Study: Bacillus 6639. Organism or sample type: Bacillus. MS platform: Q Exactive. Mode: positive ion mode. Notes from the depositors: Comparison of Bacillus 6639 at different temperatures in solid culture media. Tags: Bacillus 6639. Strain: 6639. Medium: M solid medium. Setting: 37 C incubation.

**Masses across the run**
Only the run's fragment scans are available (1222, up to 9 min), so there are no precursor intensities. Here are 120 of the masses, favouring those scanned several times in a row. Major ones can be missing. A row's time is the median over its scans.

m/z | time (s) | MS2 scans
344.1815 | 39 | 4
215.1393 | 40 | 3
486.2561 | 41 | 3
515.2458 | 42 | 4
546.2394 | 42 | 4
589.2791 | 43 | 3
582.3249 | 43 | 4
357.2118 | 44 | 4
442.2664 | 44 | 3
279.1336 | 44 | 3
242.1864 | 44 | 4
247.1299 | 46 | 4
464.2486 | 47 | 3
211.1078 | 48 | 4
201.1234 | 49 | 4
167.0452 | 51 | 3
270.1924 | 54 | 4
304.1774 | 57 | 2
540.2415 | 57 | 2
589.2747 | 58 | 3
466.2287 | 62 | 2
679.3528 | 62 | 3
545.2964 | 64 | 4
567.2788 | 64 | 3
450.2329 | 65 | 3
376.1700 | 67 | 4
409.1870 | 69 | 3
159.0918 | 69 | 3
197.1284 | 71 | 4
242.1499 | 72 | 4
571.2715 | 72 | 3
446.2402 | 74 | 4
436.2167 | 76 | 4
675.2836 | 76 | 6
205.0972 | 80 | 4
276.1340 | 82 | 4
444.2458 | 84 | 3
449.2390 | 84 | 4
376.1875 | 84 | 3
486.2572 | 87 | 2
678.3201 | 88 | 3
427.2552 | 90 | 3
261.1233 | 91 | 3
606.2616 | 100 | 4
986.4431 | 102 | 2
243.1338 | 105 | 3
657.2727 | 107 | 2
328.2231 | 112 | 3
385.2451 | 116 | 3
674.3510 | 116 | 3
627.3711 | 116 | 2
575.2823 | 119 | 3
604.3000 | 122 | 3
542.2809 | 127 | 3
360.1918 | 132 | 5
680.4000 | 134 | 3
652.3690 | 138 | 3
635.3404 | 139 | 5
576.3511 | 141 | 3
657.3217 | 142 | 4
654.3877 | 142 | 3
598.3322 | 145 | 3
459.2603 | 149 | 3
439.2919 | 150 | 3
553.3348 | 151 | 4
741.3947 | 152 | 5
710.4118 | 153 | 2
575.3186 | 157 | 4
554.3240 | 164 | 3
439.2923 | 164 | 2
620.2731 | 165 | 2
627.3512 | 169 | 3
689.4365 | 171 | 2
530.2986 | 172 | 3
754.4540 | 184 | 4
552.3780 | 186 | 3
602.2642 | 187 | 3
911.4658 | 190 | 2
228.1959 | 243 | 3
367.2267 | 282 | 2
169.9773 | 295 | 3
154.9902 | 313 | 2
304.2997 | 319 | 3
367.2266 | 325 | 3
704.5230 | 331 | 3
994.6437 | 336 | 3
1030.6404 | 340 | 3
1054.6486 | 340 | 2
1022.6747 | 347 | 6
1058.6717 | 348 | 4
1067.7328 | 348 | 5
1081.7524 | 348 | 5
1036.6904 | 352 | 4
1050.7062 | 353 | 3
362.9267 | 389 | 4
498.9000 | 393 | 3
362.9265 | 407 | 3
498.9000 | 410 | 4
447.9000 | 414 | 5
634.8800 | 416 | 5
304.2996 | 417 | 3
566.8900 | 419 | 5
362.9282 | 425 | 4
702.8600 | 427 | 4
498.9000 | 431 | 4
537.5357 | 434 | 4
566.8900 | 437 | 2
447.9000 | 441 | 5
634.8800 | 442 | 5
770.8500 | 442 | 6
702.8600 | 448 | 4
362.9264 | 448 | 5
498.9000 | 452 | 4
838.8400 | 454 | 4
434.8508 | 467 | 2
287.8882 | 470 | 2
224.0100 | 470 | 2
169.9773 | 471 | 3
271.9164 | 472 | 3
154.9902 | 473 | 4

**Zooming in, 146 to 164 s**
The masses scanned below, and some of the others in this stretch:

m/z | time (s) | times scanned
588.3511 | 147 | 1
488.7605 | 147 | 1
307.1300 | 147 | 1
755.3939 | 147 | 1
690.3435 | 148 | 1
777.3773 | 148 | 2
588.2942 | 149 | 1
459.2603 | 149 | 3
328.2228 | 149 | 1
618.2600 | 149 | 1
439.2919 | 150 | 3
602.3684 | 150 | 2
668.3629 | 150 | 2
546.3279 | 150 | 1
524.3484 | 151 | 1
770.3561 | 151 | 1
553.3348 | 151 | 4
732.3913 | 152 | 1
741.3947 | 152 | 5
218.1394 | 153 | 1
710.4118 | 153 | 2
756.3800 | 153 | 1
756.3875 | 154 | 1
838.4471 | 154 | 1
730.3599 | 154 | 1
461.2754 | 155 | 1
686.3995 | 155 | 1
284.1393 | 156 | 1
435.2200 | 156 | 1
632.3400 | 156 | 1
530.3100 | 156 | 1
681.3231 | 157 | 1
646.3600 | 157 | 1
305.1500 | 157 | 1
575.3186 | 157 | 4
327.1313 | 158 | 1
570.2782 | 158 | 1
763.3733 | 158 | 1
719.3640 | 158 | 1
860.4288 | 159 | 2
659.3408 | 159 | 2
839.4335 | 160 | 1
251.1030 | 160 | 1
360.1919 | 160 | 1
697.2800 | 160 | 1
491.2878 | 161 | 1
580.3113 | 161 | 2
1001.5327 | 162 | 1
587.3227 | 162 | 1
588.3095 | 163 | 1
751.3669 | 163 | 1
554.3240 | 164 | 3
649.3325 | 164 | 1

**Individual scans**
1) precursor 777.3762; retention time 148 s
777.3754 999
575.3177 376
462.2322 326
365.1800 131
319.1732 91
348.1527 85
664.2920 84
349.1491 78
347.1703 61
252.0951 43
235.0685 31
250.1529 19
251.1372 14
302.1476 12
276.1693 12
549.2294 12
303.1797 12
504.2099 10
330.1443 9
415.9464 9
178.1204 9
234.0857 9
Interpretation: Likely formula C33H54N8O12 ([M+Na]+, ion C33H54N8NaO12+). Confidence 0.71.
Fragment ions:
  m/z 250.1529 C11H21N3NaO2+
  m/z 252.0951 C9H15N3NaO4+
  m/z 777.3754 precursor

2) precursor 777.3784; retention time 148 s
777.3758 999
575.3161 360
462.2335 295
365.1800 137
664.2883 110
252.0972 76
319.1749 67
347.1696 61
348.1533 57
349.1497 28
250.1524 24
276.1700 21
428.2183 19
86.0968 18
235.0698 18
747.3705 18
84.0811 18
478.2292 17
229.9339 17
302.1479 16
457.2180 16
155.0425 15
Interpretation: Likely formula C33H54N8O12 ([M+Na]+, ion C33H54N8NaO12+). Confidence 0.70.
Fragment ions:
  m/z 84.0811 C5H10N+
  m/z 86.0968 C5H12N+
  m/z 250.1524 C11H21N3NaO2+
  m/z 302.1479 C14H21N3NaO3+
  m/z 428.2183 C23H30N3O5+
  m/z 777.3758 precursor

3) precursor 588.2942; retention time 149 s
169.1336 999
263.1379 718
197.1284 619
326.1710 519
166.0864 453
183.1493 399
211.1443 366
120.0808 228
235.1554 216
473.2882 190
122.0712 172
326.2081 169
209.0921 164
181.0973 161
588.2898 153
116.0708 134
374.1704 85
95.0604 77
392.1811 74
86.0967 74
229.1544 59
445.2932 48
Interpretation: Low-mass fragments fit 169.1336 C9H17N2O+, 166.0864 C9H12NO2+, 122.0712 C6H8N3+, 120.0808 C8H10N+, 116.0708 C5H10NO2+, 95.0604 C5H7N2+, 86.0967 C5H12N+.

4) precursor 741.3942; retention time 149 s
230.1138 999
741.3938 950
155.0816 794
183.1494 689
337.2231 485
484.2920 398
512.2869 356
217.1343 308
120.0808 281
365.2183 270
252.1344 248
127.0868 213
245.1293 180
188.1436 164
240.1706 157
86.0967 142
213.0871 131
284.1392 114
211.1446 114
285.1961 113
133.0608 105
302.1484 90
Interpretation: Likely formula C36H52N8O9 ([M+H]+, ion C36H53N8O9+). Confidence 0.85.
Candidates for C36H52N8O9 [M+H]+, with the chance of each:
  CCC(C)C(NC(=O)C1CCCN1C(=O)CNC(=O)C1CCCN1C(=O)C(N)Cc1ccccc1)C(=O)N1CCCC1C(=O)NC(CC(N)=O)C(=O)O: 0.47
  not listed: 0.53
Fragment ions:
  m/z 86.0967 C5H12N+
  m/z 120.0808 C8H10N+
  m/z 127.0868 C6H11N2O+
  m/z 133.0608 C4H9N2O3+
  m/z 155.0816 C7H11N2O2+
  m/z 183.1494 C10H19N2O+
  m/z 188.1436 C13H18N+
  m/z 211.1446 C11H19N2O2+
  m/z 213.0871 C9H13N2O4+
  m/z 217.1343 C13H17N2O+
  m/z 230.1138 C9H16N3O4+
  m/z 240.1706 C12H22N3O2+
  m/z 245.1293 C14H17N2O2+
  m/z 252.1344 C12H18N3O3+
  m/z 284.1392 C16H18N3O2+
  m/z 285.1961 C18H25N2O+
  m/z 741.3938 precursor

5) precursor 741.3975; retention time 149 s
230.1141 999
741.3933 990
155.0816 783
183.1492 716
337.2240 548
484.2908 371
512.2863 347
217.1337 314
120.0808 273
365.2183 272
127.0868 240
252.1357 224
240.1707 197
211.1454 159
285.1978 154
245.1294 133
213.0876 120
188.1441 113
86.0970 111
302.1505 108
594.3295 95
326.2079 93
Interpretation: Low-mass fragments fit 155.0816 C7H11N2O2+, 127.0868 C6H11N2O+, 120.0808 C8H10N+, 86.0970 C5H12N+. Formula candidates: C41H53N6O7+ 0.23.

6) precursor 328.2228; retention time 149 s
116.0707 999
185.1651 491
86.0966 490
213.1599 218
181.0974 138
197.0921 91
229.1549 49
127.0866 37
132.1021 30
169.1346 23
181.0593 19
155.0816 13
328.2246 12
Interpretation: Likely formula C16H29N3O4 ([M+H]+, ion C16H30N3O4+). Confidence 0.96. Class: Carboxylic acids and derivatives.
Candidates for C16H29N3O4 [M+H]+, with the chance of each:
  Ile-Val-Pro, CCC(C)C(N)C(=O)NC(C(=O)N1CCCC1C(=O)O)C(C)C: 0.10
  Val-Ile-Pro, CCC(C)C(NC(=O)C(N)C(C)C)C(=O)N1CCCC1C(=O)O: 0.08
  Leu-Val-Pro, CC(C)CC(N)C(=O)NC(C(=O)N1CCCC1C(=O)O)C(C)C: 0.06
  Val-Leu-Pro, CC(C)CC(NC(=O)C(N)C(C)C)C(=O)N1CCCC1C(=O)O: 0.04
  not listed: 0.72
Fragment ions:
  m/z 86.0966 C5H12N+
  m/z 116.0707 C5H10NO2+
  m/z 181.0974 C9H13N2O2+
  m/z 185.1651 C10H21N2O+
  m/z 197.0921 C9H13N2O3+
  m/z 213.1599 C11H21N2O2+
  m/z 229.1549 C11H21N2O3+ (loss of C5H9NO)
  m/z 328.2246 precursor

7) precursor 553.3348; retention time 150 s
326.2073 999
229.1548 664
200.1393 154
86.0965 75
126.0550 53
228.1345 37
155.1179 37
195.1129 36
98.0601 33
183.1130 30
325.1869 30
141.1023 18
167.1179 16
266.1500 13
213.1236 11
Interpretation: [M+H]+ of C26H44N6O7; a weak lead is CCC(C)C(NC(=O)C(N)CC(N)=O)C(=O)N1CCCC1C(=O)N1CCCC1C(=O)NC(CC(C)C)C(=O)O or something close to it. Confidence 0.53. Class: Polypeptides.
Fragment ions:
  m/z 86.0965 C5H12N+
  m/z 126.0550 C6H8NO2+
  m/z 200.1393 C9H18N3O2+
  m/z 229.1548 C11H21N2O3+
  m/z 326.2073 C16H28N3O4+

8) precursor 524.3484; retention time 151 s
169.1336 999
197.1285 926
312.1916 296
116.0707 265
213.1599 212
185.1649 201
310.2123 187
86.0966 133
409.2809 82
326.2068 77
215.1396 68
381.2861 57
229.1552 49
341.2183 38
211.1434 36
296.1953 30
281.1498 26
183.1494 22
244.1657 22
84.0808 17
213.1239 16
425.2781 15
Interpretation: Low-mass fragments fit 169.1336 C9H17N2O+, 116.0707 C5H10NO2+, 86.0966 C5H12N+.

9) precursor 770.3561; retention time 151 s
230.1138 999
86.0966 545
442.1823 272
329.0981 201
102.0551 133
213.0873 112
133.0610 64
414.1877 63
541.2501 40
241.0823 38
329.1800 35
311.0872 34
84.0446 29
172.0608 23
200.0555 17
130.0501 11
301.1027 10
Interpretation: Likely formula C33H51N7O14 ([M+H]+, ion C33H52N7O14+). Confidence 0.77. Class: Carboxylic acids and derivatives.
Fragment ions:
  m/z 86.0966 C5H12N+
  m/z 102.0551 C4H8NO2+
  m/z 133.0610 C4H9N2O3+
  m/z 213.0873 C9H13N2O4+
  m/z 230.1138 C9H16N3O4+
  m/z 329.0981 C13H17N2O8+

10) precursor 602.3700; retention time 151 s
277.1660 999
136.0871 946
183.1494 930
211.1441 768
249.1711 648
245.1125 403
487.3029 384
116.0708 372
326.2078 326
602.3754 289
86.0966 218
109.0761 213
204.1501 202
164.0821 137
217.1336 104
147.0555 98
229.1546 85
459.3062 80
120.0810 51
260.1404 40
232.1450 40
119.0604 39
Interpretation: Low-mass fragments fit 136.0871 C7H10N3+, 120.0810 C8H10N+, 116.0708 C5H10NO2+, 109.0761 C6H9N2+, 86.0966 C5H12N+.

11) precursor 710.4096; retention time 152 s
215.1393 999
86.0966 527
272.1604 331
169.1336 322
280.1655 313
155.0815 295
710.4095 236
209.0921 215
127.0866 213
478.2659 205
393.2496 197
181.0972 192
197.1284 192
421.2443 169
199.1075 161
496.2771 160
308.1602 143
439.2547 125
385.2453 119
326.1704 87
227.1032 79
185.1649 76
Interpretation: [M+H]+ of C33H55N7O10; a weak lead is CC(C)CC(NC(=O)C(NC(=O)C1CCCN1C(=O)C(N)CCC(=O)O)C(C)C)C(=O)NCC(=O)N1CCCC1C(=O)NC(C(=O)O)C(C)C or something close to it. Confidence 0.60.
Fragment ions:
  m/z 86.0966 C5H12N+
  m/z 127.0866 C6H11N2O+
  m/z 155.0815 C7H11N2O2+
  m/z 169.1336 C9H17N2O+
  m/z 181.0972 C9H13N2O2+
  m/z 185.1649 C10H21N2O+
  m/z 197.1284 C10H17N2O2+
  m/z 199.1075 C9H15N2O3+
  m/z 209.0921 C10H13N2O3+
  m/z 215.1393 C10H19N2O3+
  m/z 272.1604 C12H22N3O4+
  m/z 280.1655 C14H22N3O3+
  m/z 308.1602 C15H22N3O4+
  m/z 326.1704 C15H24N3O5+
  m/z 385.2453 C18H33N4O5+
  m/z 496.2771 C23H38N5O7+
  m/z 710.4095 precursor

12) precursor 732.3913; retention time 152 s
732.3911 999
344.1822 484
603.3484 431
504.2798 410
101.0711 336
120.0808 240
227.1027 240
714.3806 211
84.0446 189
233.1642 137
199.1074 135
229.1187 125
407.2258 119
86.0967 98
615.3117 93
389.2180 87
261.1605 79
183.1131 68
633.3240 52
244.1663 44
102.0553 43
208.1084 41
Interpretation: Elutes with scan 11, and together they fit one molecule, C33H55N7O10, as [M+H]+ there and [M+Na]+ here. [M+Na]+ of C33H55N7O10; a weak lead is CC(C)CC(NC(=O)C(NC(=O)C1CCCN1C(=O)C(N)CCC(=O)O)C(C)C)C(=O)NCC(=O)N1CCCC1C(=O)NC(C(=O)O)C(C)C or something close to it. Another ion of the same compound would help confirm this. Confidence 0.55.
Fragment ions:
  m/z 84.0446 C4H6NO+
  m/z 86.0967 C5H12N+
  m/z 101.0711 C4H9N2O+
  m/z 102.0553 C4H8NO2+
  m/z 120.0808 C8H10N+
  m/z 183.1131 C9H15N2O2+
  m/z 199.1074 C9H15N2O3+
  m/z 208.1084 C10H14N3O2+
  m/z 227.1027 C10H15N2O4+
  m/z 229.1187 C10H17N2O4+
  m/z 233.1642 C14H21N2O+
  m/z 261.1605 C15H21N2O2+
  m/z 603.3484 C28H48N6NaO7+
  m/z 615.3117 C28H44N6NaO8+
  m/z 714.3806 C33H53N7NaO9+ (loss of H2O)
  m/z 732.3911 precursor

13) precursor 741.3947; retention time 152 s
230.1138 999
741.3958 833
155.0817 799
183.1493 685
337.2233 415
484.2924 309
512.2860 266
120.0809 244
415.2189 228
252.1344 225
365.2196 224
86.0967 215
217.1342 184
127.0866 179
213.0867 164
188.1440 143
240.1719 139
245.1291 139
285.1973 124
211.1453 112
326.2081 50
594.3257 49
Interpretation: Best ion formula, uncertain: C36H53N8O9+. Confidence 0.55.
Candidates for C36H52N8O9 [M+H]+, with the chance of each:
  CCC(C)C(NC(=O)C1CCCN1C(=O)CNC(=O)C1CCCN1C(=O)C(N)Cc1ccccc1)C(=O)N1CCCC1C(=O)NC(CC(N)=O)C(=O)O: 0.30
  not listed: 0.70
Fragment ions:
  m/z 86.0967 C5H12N+
  m/z 120.0809 C8H10N+
  m/z 127.0866 C6H11N2O+
  m/z 155.0817 C7H11N2O2+
  m/z 183.1493 C10H19N2O+
  m/z 188.1440 C13H18N+
  m/z 213.0867 C9H13N2O4+
  m/z 217.1342 C13H17N2O+
  m/z 230.1138 C9H16N3O4+
  m/z 245.1291 C14H17N2O2+
  m/z 252.1344 C12H18N3O3+
  m/z 594.3257 C27H44N7O8+
  m/z 741.3958 precursor

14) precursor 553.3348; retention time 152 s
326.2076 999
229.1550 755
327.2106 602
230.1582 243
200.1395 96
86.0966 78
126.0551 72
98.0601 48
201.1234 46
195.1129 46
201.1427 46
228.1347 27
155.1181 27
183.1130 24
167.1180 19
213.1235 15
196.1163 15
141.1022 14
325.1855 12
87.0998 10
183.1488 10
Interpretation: [M+H]+ of C26H44N6O7; a weak lead is CCC(C)C(NC(=O)C(N)CC(N)=O)C(=O)N1CCCC1C(=O)N1CCCC1C(=O)NC(CC(C)C)C(=O)O or something close to it. Confidence 0.53. Class: Polypeptides.
Fragment ions:
  m/z 86.0966 C5H12N+
  m/z 98.0601 C5H8NO+
  m/z 126.0551 C6H8NO2+
  m/z 195.1129 C10H15N2O2+
  m/z 200.1395 C9H18N3O2+
  m/z 201.1234 C9H17N2O3+
  m/z 229.1550 C11H21N2O3+
  m/z 326.2076 C16H28N3O4+

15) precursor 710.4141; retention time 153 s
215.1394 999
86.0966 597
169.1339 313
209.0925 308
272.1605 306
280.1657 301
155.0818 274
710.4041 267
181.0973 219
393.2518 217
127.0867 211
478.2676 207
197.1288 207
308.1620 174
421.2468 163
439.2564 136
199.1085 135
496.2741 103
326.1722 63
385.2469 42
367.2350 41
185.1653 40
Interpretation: Low-mass fragments fit 169.1339 C9H17N2O+, 155.0818 C7H11N2O2+, 127.0867 C6H11N2O+, 86.0966 C5H12N+.

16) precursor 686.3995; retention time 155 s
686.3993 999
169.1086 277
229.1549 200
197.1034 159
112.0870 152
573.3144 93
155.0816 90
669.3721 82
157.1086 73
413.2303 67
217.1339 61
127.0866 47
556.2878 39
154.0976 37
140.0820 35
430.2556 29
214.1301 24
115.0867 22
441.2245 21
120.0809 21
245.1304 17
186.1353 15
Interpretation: [M+H]+ of C33H51N9O7; a weak lead is CCC(C)C(NC(=O)C1CCCN1C(=O)C(Cc1ccccc1)NC(=O)C1CCCN1C(=O)CNC(=O)C(N)CCCNC(=N)N)C(=O)O or something close to it. Confidence 0.69. Class: Polypeptides.
Fragment ions:
  m/z 112.0870 C5H10N3+
  m/z 115.0867 C5H11N2O+
  m/z 120.0809 C8H10N+
  m/z 127.0866 C6H11N2O+
  m/z 140.0820 C6H10N3O+
  m/z 154.0976 C7H12N3O+
  m/z 155.0816 C7H11N2O2+
  m/z 157.1086 C6H13N4O+
  m/z 169.1086 C7H13N4O+
  m/z 186.1353 C7H16N5O+
  m/z 197.1034 C8H13N4O2+
  m/z 214.1301 C8H16N5O2+
  m/z 217.1339 C13H17N2O+
  m/z 229.1549 C11H21N2O3+
  m/z 413.2303 C21H29N6O3+
  m/z 441.2245 C22H29N6O4+
  m/z 556.2878 C27H38N7O6+
  m/z 573.3144 C27H41N8O6+
  m/z 669.3721 C33H49N8O7+ (loss of NH3)
  m/z 686.3993 precursor

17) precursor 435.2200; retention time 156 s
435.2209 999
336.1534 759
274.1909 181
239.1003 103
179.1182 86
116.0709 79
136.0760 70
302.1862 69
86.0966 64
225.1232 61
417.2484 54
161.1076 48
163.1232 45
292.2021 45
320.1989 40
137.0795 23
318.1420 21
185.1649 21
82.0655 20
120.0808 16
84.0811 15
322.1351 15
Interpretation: Likely formula C19H32N4O6 ([M+Na]+, ion C19H32N4NaO6+). Confidence 0.85.
Fragment ions:
  m/z 86.0966 C5H12N+
  m/z 116.0709 C5H10NO2+
  m/z 136.0760 C8H10NO+
  m/z 161.1076 C10H13N2+
  m/z 163.1232 C10H15N2+
  m/z 179.1182 C10H15N2O+
  m/z 225.1232 C11H17N2O3+
  m/z 239.1003 C9H16N2NaO4+
  m/z 274.1909 C16H24N3O+
  m/z 292.2021 C16H26N3O2+
  m/z 302.1862 C17H24N3O2+
  m/z 336.1534 C14H23N3NaO5+ (loss of C5H9NO)
  m/z 435.2209 precursor

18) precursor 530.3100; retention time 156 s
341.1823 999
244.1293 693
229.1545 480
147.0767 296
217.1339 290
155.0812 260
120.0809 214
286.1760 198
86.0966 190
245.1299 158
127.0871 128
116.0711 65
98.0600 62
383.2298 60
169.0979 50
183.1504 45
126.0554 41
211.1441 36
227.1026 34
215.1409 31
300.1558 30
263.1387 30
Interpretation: Low-mass fragments fit 155.0812 C7H11N2O2+, 147.0767 C5H11N2O3+, 127.0871 C6H11N2O+, 120.0809 C8H10N+, 116.0711 C5H10NO2+, 98.0600 C5H8NO+, 86.0966 C5H12N+.

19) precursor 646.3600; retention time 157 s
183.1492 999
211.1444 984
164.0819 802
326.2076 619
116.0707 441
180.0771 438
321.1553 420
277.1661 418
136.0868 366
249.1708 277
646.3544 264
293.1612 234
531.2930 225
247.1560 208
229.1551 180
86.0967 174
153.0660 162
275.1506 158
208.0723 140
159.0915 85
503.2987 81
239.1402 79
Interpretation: Low-mass fragments fit 159.0915 C10H11N2+, 153.0660 C7H9N2O2+, 136.0868 C7H10N3+, 116.0707 C5H10NO2+, 86.0967 C5H12N+. Formula candidates: C36H48N5O6+ 0.15.

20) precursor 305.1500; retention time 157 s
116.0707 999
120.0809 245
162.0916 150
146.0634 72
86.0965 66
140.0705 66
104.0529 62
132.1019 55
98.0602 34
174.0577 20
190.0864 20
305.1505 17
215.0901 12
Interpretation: Likely CC(=O)NC(Cc1ccccc1)C(=O)N1CCCC1C(=O)O or a close isomer (C16H20N2O4, [M+H]+). Confidence 0.73. Class: Carboxylic acids and derivatives.
Fragment ions:
  m/z 86.0965 C5H12N+
  m/z 116.0707 C5H10NO2+
  m/z 120.0809 C8H10N+
  m/z 132.1019 C6H14NO2+
  m/z 140.0705 C7H10NO2+
  m/z 162.0916 C10H12NO+
  m/z 305.1505 precursor

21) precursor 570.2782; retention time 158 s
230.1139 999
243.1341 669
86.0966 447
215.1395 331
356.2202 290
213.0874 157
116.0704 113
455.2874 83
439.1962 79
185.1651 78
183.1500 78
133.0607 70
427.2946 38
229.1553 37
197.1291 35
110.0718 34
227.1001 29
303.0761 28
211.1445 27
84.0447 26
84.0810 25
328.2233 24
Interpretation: Low-mass fragments fit 116.0704 C5H10NO2+, 86.0966 C5H12N+.

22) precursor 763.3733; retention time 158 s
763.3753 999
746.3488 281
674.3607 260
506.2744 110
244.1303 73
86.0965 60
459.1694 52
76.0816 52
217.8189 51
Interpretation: Likely formula C36H52N8O9 ([M+Na]+, ion C36H52N8NaO9+). Confidence 0.76.
Fragment ions:
  m/z 86.0965 C5H12N+
  m/z 746.3488 C36H49N7NaO9+ (loss of NH3)
  m/z 763.3753 precursor

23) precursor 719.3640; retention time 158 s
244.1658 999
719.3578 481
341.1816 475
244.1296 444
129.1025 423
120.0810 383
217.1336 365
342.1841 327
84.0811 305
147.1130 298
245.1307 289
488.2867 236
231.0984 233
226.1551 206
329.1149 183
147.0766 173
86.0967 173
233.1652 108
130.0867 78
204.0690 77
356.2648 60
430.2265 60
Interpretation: Low-mass fragments fit 147.1130 C6H15N2O2+, 147.0766 C5H11N2O3+, 130.0867 C6H12NO2+, 129.1025 C6H13N2O+, 120.0810 C8H10N+, 86.0967 C5H12N+, 84.0811 C5H10N+.

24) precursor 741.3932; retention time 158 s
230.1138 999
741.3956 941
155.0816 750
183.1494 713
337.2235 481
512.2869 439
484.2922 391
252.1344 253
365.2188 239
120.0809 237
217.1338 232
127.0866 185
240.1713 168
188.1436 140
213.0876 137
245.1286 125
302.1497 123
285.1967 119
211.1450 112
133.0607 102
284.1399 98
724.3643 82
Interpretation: Likely formula C36H52N8O9 ([M+H]+, ion C36H53N8O9+). Confidence 0.85.
Candidates for C36H52N8O9 [M+H]+, with the chance of each:
  CCC(C)C(NC(=O)C1CCCN1C(=O)CNC(=O)C1CCCN1C(=O)C(N)Cc1ccccc1)C(=O)N1CCCC1C(=O)NC(CC(N)=O)C(=O)O: 0.47
  not listed: 0.53
Fragment ions:
  m/z 120.0809 C8H10N+
  m/z 127.0866 C6H11N2O+
  m/z 133.0607 C4H9N2O3+
  m/z 155.0816 C7H11N2O2+
  m/z 183.1494 C10H19N2O+
  m/z 188.1436 C13H18N+
  m/z 211.1450 C11H19N2O2+
  m/z 217.1338 C13H17N2O+
  m/z 230.1138 C9H16N3O4+
  m/z 240.1713 C12H22N3O2+
  m/z 245.1286 C14H17N2O2+
  m/z 252.1344 C12H18N3O3+
  m/z 284.1399 C16H18N3O2+
  m/z 285.1967 C18H25N2O+
  m/z 302.1497 C16H20N3O3+
  m/z 337.2235 C17H29N4O3+
  m/z 741.3956 precursor

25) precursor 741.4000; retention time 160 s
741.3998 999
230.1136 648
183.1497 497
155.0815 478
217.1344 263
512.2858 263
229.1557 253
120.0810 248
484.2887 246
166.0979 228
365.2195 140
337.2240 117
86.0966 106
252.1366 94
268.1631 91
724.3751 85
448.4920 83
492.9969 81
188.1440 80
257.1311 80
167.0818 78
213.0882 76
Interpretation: Mass differences fit NH3 to 724.3751. Low-mass fragments fit 167.0818 C8H11N2O2+, 166.0979 C8H12N3O+, 155.0815 C7H11N2O2+, 120.0810 C8H10N+, 86.0966 C5H12N+.

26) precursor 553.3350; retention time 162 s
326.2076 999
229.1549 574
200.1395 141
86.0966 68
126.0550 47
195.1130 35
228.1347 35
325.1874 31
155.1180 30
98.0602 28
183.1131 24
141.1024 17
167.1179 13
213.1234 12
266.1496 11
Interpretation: [M+H]+ of C26H44N6O7; a weak lead is CCC(C)C(NC(=O)C(N)CC(N)=O)C(=O)N1CCCC1C(=O)N1CCCC1C(=O)NC(CC(C)C)C(=O)O or something close to it. Confidence 0.53. Class: Polypeptides.
Fragment ions:
  m/z 86.0966 C5H12N+
  m/z 126.0550 C6H8NO2+
  m/z 200.1395 C9H18N3O2+
  m/z 229.1549 C11H21N2O3+
  m/z 326.2076 C16H28N3O4+

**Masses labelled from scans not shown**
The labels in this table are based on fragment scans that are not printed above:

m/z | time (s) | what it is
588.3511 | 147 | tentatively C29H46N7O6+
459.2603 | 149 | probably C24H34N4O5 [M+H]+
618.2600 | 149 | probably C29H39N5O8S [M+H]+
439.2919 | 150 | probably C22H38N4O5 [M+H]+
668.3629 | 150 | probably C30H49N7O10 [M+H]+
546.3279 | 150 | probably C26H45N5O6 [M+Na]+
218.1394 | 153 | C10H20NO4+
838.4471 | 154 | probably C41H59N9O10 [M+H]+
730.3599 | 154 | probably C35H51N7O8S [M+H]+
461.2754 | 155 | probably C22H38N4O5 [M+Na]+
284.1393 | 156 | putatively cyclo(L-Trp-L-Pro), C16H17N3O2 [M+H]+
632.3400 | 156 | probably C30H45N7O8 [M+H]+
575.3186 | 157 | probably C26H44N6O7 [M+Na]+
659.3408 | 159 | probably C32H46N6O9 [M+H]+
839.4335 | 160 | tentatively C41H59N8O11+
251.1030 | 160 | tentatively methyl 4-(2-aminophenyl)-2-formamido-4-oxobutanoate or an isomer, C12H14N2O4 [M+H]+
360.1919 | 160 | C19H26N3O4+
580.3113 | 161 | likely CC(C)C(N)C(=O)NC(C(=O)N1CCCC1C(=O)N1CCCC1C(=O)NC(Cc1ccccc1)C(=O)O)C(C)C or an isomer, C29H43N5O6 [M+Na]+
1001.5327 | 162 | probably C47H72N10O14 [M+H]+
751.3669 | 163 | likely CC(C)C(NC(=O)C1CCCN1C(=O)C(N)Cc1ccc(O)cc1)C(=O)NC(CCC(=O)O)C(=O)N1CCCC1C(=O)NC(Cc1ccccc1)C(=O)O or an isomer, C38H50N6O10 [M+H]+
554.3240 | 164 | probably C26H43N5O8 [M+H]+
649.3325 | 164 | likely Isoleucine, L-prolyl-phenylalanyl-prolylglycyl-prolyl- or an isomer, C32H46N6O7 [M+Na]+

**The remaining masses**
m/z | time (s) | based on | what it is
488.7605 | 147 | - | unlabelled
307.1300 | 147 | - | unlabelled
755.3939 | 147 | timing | probably [M+H]+ of the molecule that gives 777.3773 (C33H54N8O12)
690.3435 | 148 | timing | probably [M+Na]+ of the molecule that gives 668.3629 (C30H49N7O10)
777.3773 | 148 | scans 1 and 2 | probably C33H54N8O12 [M+Na]+
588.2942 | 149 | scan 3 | unlabelled
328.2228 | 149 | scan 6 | probably C16H29N3O4 [M+H]+
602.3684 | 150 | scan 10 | unlabelled
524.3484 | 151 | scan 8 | unlabelled
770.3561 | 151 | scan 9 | probably C33H51N7O14 [M+H]+
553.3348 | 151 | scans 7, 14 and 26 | tentatively CCC(C)C(NC(=O)C(N)CC(N)=O)C(=O)N1CCCC1C(=O)N1CCCC1C(=O)NC(CC(C)C)C(=O)O or an isomer, C26H44N6O7 [M+H]+
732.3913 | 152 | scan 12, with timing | probably [M+Na]+ of the molecule that gives 710.4118 (C33H55N7O10)
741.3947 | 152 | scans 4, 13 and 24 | probably C36H52N8O9 [M+H]+
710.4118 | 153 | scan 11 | tentatively CC(C)CC(NC(=O)C(NC(=O)C1CCCN1C(=O)C(N)CCC(=O)O)C(C)C)C(=O)NCC(=O)N1CCCC1C(=O)NC(C(=O)O)C(C)C or an isomer, C33H55N7O10 [M+H]+
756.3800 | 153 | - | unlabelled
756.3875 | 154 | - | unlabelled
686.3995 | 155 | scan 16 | tentatively CCC(C)C(NC(=O)C1CCCN1C(=O)C(Cc1ccccc1)NC(=O)C1CCCN1C(=O)CNC(=O)C(N)CCCNC(=N)N)C(=O)O or an isomer, C33H51N9O7 [M+H]+
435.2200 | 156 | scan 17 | probably C19H32N4O6 [M+Na]+
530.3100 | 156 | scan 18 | unlabelled
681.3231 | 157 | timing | probably [M+Na]+ of the molecule that gives 659.3408 (C32H46N6O9)
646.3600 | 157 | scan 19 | unlabelled
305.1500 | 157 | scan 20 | likely CC(=O)NC(Cc1ccccc1)C(=O)N1CCCC1C(=O)O or an isomer, C16H20N2O4 [M+H]+
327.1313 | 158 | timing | probably [M+Na]+ of the molecule that gives 305.1500 (likely CC(=O)NC(Cc1ccccc1)C(=O)N1CCCC1C(=O)O or an isomer)
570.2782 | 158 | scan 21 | unlabelled
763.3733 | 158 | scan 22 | probably C36H52N8O9 [M+Na]+
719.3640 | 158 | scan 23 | unlabelled
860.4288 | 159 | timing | probably [M+Na]+ of the molecule that gives 838.4471 (C41H59N9O10)
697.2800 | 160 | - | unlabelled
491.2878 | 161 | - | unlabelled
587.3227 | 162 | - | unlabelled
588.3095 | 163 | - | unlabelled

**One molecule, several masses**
- At 148 s, 2 masses probably come from one molecule, C33H54N8O12: 777.3773 [M+Na]+ and 755.3939 [M+H]+.
- At 150 s, 2 masses probably come from one molecule, C30H49N7O10: 668.3629 [M+H]+ and 690.3435 [M+Na]+.
- At 153 s, 2 masses probably come from one molecule, tentatively CC(C)CC(NC(=O)C(NC(=O)C1CCCN1C(=O)C(N)CCC(=O)O)C(C)C)C(=O)NCC(=O)N1CCCC1C(=O)NC(C(=O)O)C(C)C or an isomer (C33H55N7O10): 710.4118 [M+H]+ and 732.3913 [M+Na]+.
- At 154 s, 2 masses probably come from one molecule, C41H59N9O10: 838.4471 [M+H]+ and 860.4288 [M+Na]+.
- At 157 s, 2 masses probably come from one molecule, likely CC(=O)NC(Cc1ccccc1)C(=O)N1CCCC1C(=O)O or an isomer (C16H20N2O4): 305.1500 [M+H]+ and 327.1313 [M+Na]+.
- At 159 s, 2 masses probably come from one molecule, C32H46N6O9: 659.3408 [M+H]+ and 681.3231 [M+Na]+.